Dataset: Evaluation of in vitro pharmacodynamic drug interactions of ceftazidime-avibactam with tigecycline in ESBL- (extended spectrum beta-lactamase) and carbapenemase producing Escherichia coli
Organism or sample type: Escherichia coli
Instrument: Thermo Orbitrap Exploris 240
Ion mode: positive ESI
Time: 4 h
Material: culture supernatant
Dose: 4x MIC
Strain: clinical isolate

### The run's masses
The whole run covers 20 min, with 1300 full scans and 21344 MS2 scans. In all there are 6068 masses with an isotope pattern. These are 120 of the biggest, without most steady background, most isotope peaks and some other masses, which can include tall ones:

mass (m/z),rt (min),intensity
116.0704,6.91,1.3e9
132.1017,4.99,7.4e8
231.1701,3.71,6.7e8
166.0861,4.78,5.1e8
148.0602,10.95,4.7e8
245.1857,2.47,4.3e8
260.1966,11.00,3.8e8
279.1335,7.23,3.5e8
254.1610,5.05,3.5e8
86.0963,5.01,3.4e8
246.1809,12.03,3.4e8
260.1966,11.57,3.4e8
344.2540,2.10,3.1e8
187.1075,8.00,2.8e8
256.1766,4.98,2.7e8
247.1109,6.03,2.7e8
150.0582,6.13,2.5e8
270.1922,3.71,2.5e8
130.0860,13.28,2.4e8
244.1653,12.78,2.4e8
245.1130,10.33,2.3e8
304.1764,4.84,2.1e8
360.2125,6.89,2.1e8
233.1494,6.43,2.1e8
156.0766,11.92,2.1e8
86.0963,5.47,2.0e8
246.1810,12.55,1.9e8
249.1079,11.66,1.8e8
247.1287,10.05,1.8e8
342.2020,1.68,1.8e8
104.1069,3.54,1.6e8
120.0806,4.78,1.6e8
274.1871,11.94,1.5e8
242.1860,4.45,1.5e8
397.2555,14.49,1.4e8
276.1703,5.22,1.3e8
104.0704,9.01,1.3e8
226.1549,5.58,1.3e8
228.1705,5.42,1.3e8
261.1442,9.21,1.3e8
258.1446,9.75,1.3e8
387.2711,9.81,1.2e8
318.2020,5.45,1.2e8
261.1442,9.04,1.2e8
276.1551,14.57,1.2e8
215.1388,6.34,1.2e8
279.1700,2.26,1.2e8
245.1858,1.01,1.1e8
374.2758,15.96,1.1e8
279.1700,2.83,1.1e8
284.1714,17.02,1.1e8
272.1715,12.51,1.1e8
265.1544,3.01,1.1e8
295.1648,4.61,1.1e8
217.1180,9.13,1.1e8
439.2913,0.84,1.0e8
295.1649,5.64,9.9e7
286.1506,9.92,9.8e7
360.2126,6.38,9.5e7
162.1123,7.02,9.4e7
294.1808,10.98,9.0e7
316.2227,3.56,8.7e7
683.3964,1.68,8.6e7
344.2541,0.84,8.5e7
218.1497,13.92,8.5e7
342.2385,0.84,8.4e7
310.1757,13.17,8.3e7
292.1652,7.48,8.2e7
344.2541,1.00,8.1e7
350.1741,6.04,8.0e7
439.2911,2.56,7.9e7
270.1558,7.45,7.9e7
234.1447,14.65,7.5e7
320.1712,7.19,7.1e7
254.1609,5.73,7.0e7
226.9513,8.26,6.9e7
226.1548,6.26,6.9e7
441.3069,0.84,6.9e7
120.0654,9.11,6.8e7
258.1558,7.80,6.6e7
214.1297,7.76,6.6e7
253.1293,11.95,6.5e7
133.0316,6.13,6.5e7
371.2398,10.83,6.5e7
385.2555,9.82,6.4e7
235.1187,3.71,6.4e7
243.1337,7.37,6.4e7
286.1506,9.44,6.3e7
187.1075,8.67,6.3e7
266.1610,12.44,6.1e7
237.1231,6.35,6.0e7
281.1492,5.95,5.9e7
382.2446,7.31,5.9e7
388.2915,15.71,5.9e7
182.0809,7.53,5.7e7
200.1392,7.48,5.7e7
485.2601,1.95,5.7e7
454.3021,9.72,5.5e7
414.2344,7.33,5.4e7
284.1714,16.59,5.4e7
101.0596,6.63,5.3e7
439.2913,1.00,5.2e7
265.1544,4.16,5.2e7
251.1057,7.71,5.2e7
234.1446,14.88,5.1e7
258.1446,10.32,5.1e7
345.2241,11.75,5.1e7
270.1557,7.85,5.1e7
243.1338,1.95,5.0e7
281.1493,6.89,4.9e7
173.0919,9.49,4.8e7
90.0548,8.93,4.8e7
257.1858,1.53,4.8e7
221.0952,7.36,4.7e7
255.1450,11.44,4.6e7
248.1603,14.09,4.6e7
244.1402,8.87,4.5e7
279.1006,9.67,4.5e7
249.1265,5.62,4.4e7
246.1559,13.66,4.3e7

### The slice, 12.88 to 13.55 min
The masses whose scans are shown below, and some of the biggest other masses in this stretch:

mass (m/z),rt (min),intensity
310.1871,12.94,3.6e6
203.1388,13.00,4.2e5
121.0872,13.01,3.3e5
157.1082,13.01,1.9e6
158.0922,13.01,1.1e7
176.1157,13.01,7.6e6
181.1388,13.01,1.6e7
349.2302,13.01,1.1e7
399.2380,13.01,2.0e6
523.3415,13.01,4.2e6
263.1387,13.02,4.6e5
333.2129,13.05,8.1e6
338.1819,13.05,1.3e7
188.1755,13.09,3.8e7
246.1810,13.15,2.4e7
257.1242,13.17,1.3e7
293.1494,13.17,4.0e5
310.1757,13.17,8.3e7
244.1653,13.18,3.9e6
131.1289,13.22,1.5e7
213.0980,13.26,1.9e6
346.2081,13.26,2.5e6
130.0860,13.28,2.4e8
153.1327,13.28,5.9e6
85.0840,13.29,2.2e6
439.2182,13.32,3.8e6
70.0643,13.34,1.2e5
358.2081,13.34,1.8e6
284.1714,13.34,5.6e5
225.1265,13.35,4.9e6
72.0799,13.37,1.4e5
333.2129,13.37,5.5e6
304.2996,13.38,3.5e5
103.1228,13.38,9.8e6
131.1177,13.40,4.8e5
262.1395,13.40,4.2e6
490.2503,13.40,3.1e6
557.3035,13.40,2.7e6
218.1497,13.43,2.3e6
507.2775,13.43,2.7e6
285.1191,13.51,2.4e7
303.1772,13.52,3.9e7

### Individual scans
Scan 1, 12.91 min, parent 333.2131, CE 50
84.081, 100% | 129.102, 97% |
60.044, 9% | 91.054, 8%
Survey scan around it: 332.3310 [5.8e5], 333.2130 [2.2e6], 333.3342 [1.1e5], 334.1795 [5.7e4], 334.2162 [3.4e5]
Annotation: Tentatively Ser-Lys-Val, CC(C)C(NC(=O)C(CCCCN)NC(=O)C(N)CO)C(=O)O or a related isomer (C14H28N4O5, [M+H]+). Likely class: Polypeptides.
Fragment ions: 129.102 = C6H13N2O+; 91.054 = C7H7+; 84.081 = C5H10N+; 60.044 = C2H6NO+

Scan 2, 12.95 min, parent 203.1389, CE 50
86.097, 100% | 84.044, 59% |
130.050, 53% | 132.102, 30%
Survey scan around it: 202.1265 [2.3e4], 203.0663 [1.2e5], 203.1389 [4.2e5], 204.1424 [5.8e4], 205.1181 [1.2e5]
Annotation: C9H19N2O3+; most likely C9H18N2O3 as [M+H]+. No structure assigned. Likely class: Carboxylic acids and derivatives.
Ranked candidates for C9H18N2O3 [M+H]+: Ala-Ile, CCC(C)C(NC(=O)C(C)N)C(=O)O: 0.10; H-Beta-Ala-Leu-OH, CC(C)CC(NC(=O)CCN)C(=O)O: 0.03; Ala-Leu, CC(C)CC(NC(=O)C(C)N)C(=O)O: 0.03; other: 0.84
Fragment ions: 132.102 = C6H14NO2+ (loss of C3H5NO); 130.050 = C5H8NO3+ (loss of C4H11N); 86.097 = C5H12N+; 84.044 = C4H6NO+

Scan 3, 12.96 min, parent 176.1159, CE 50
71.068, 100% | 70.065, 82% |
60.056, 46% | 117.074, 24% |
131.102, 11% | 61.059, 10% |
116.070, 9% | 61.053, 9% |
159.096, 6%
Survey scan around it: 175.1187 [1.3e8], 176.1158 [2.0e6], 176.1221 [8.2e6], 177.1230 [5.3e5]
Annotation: Fragments with one fitting formula: 116.070 C5H10NO2+, 70.065 C4H8N+. The spectrum may be mixed.

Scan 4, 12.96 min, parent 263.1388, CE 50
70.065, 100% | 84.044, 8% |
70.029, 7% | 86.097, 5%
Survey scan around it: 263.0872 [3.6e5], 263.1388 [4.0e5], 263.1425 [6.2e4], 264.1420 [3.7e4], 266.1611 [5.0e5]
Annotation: Tentatively Prolylyphenylalanine, O=C(O)C(Cc1ccccc1)NC(=O)C1CCCN1 or a related isomer (C14H18N2O3, [M+H]+). The spectrum may be mixed.
Ranked candidates for C14H18N2O3 [M+H]+: Prolylyphenylalanine, O=C(O)C(Cc1ccccc1)NC(=O)C1CCCN1: 0.39; other: 0.61
Fragment ions: 86.097 = C5H12N+; 84.044 = C4H6NO+; 70.065 = C4H8N+; 70.029 = C3H4NO+

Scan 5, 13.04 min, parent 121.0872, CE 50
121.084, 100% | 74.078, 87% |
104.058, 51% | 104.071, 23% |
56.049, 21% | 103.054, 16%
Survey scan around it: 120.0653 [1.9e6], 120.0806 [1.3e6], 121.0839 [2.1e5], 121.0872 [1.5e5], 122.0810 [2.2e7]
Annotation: Fragments with one fitting formula: 56.049 C3H6N+. The spectrum may be mixed.

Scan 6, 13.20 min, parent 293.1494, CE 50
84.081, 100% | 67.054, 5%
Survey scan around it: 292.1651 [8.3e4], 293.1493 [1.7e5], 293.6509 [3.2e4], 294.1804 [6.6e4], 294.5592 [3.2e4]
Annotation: Ion formula probably C15H21N2O4+.
Fragment ions: 84.081 = C5H10N+; 67.054 = C5H7+

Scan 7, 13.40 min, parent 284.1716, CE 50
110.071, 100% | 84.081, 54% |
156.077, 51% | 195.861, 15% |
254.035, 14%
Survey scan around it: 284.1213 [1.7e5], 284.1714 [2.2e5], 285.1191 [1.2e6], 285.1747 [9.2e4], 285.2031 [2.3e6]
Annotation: Fragments with one fitting formula: 156.077 C6H10N3O2+, 110.071 C5H8N3+, 84.081 C5H10N+.

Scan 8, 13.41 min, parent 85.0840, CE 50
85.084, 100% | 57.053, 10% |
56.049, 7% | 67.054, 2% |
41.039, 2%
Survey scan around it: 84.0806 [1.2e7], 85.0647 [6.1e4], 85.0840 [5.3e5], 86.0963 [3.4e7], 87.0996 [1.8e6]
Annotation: Ion formula C5H10N+; adduct and structure open. What was isolated is the M+1 isotope of that ion.

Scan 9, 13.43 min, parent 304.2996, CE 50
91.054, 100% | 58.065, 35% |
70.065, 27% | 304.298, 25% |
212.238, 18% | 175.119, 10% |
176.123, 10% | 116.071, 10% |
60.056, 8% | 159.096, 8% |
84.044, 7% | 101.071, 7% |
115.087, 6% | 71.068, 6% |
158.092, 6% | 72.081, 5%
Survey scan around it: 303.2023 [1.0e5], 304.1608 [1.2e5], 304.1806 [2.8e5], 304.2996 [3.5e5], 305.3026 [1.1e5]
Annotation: Ion formula C21H38N+; adduct and structure open. Likely class: Benzene and substituted derivatives. This scan alone may not settle the call. The spectrum may be mixed.
Fragment ions: 304.298 = C21H38N+ precursor; 91.054 = C7H7+; 72.081 = C4H10N+; 70.065 = C4H8N+; 58.065 = C3H8N+

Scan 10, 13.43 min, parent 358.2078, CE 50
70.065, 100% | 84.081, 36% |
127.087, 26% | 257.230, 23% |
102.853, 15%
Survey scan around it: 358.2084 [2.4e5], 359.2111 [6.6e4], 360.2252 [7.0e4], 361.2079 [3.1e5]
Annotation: Ion formula probably C15H28N5O5+.
Fragment ions: 127.087 = C6H11N2O+; 84.081 = C5H10N+; 70.065 = C4H8N+

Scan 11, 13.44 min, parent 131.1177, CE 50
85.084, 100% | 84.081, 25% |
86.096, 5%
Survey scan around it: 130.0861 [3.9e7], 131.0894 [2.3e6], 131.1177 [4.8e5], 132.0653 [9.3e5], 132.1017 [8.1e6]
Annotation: C6H15N2O+; most likely C6H14N2O as [M+H]+. No structure assigned. Some main peaks are unassigned, so the spectrum may be mixed. The spectrum may be mixed.

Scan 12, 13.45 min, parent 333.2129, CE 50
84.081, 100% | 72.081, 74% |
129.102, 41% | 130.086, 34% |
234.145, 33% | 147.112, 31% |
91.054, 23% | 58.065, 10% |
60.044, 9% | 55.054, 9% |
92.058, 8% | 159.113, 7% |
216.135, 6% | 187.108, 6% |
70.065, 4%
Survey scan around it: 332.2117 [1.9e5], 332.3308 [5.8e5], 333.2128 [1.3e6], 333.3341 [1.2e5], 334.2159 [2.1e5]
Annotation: Tentatively valylseryllysine, CC(C)C(N)C(=O)NC(CO)C(=O)NC(CCCCN)C(=O)O or a related isomer (C14H28N4O5, [M+H]+). Likely class: Polypeptides.
Fragment ions: 234.145 = C9H20N3O4+ (loss of C5H9NO); 187.108 = C8H15N2O3+; 159.113 = C7H15N2O2+; 147.112 = C6H15N2O2+; 130.086 = C6H12NO2+; 129.102 = C6H13N2O+; 91.054 = C7H7+; 84.081 = C5H10N+; 72.081 = C4H10N+; 70.065 = C4H8N+; 60.044 = C2H6NO+; 58.065 = C3H8N+; 55.054 = C4H7+

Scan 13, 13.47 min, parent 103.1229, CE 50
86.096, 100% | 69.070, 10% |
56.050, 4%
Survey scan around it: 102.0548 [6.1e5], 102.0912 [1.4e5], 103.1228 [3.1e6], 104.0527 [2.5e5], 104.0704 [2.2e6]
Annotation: Likely Cadaverine, NCCCCCN (C5H14N2, [M+H]+). Likely class: Organonitrogen compounds.
Ranked candidates for C5H14N2 [M+H]+: Cadaverine, NCCCCCN: 0.86; other: 0.14
Fragment ions: 86.096 = C5H12N+ (loss of NH3); 56.050 = C3H6N+

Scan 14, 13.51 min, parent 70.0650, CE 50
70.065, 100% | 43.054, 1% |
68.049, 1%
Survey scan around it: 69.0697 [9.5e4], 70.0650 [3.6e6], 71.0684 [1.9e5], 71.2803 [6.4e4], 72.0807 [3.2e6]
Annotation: Ion formula C4H8N+; adduct and structure open.
Fragment ions: 70.065 = C4H8N+ precursor; 43.054 = C3H7+ (loss of HCN)

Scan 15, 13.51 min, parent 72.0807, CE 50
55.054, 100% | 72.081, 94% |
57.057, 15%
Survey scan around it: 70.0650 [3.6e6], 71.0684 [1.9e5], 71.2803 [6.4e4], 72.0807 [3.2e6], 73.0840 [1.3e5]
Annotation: Ion formula C4H10N+; adduct and structure open.
Fragment ions: 72.081 = C4H10N+ precursor; 55.054 = C4H7+ (loss of NH3)

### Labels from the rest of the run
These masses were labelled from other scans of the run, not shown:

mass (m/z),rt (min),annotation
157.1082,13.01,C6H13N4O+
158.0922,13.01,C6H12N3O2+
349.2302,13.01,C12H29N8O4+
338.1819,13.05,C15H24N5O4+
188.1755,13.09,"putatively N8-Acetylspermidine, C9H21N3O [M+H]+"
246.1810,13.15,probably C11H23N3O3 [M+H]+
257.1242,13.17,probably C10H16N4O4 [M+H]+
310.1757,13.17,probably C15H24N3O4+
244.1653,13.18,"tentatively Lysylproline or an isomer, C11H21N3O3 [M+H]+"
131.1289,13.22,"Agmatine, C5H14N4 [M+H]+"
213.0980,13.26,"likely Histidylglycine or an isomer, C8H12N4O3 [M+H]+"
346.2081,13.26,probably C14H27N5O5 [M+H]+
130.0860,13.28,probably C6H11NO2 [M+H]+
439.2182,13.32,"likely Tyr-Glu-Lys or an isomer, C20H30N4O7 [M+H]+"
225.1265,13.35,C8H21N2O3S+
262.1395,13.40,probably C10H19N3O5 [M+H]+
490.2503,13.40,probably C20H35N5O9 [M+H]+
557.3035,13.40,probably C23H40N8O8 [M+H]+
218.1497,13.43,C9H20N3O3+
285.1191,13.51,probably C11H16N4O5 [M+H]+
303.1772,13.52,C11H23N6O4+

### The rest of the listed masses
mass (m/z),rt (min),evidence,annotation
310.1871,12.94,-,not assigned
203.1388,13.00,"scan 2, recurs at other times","probably C9H18N2O3 [M+H]+ (perhaps background, or a peak's tail)"
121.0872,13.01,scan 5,not assigned
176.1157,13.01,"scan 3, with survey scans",probably an isotope peak of 175.1186
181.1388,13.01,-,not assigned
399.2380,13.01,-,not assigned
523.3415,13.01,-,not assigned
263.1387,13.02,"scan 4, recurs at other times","tentatively Prolylyphenylalanine or an isomer, C14H18N2O3 [M+H]+ (the spectrum may be mixed) (perhaps background, or a peak's tail)"
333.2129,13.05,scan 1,"tentatively Ser-Lys-Val or an isomer, C14H28N4O5 [M+H]+"
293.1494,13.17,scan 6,tentatively C15H21N2O4+
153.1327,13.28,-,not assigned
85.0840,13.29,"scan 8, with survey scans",probably an isotope peak of 84.0806
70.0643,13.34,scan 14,C4H8N+
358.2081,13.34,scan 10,tentatively C15H28N5O5+
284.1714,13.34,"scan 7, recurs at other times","not assigned (perhaps background, or a peak's tail)"
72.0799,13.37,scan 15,C4H10N+
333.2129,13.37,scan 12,"tentatively valylseryllysine or an isomer, C14H28N4O5 [M+H]+"
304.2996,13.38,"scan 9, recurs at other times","probably C21H38N+ (the spectrum may be mixed) (perhaps background, or a peak's tail)"
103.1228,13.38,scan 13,"likely Cadaverine, C5H14N2 [M+H]+"
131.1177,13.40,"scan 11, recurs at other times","probably C6H14N2O [M+H]+ (the spectrum may be mixed) (perhaps background, or a peak's tail)"
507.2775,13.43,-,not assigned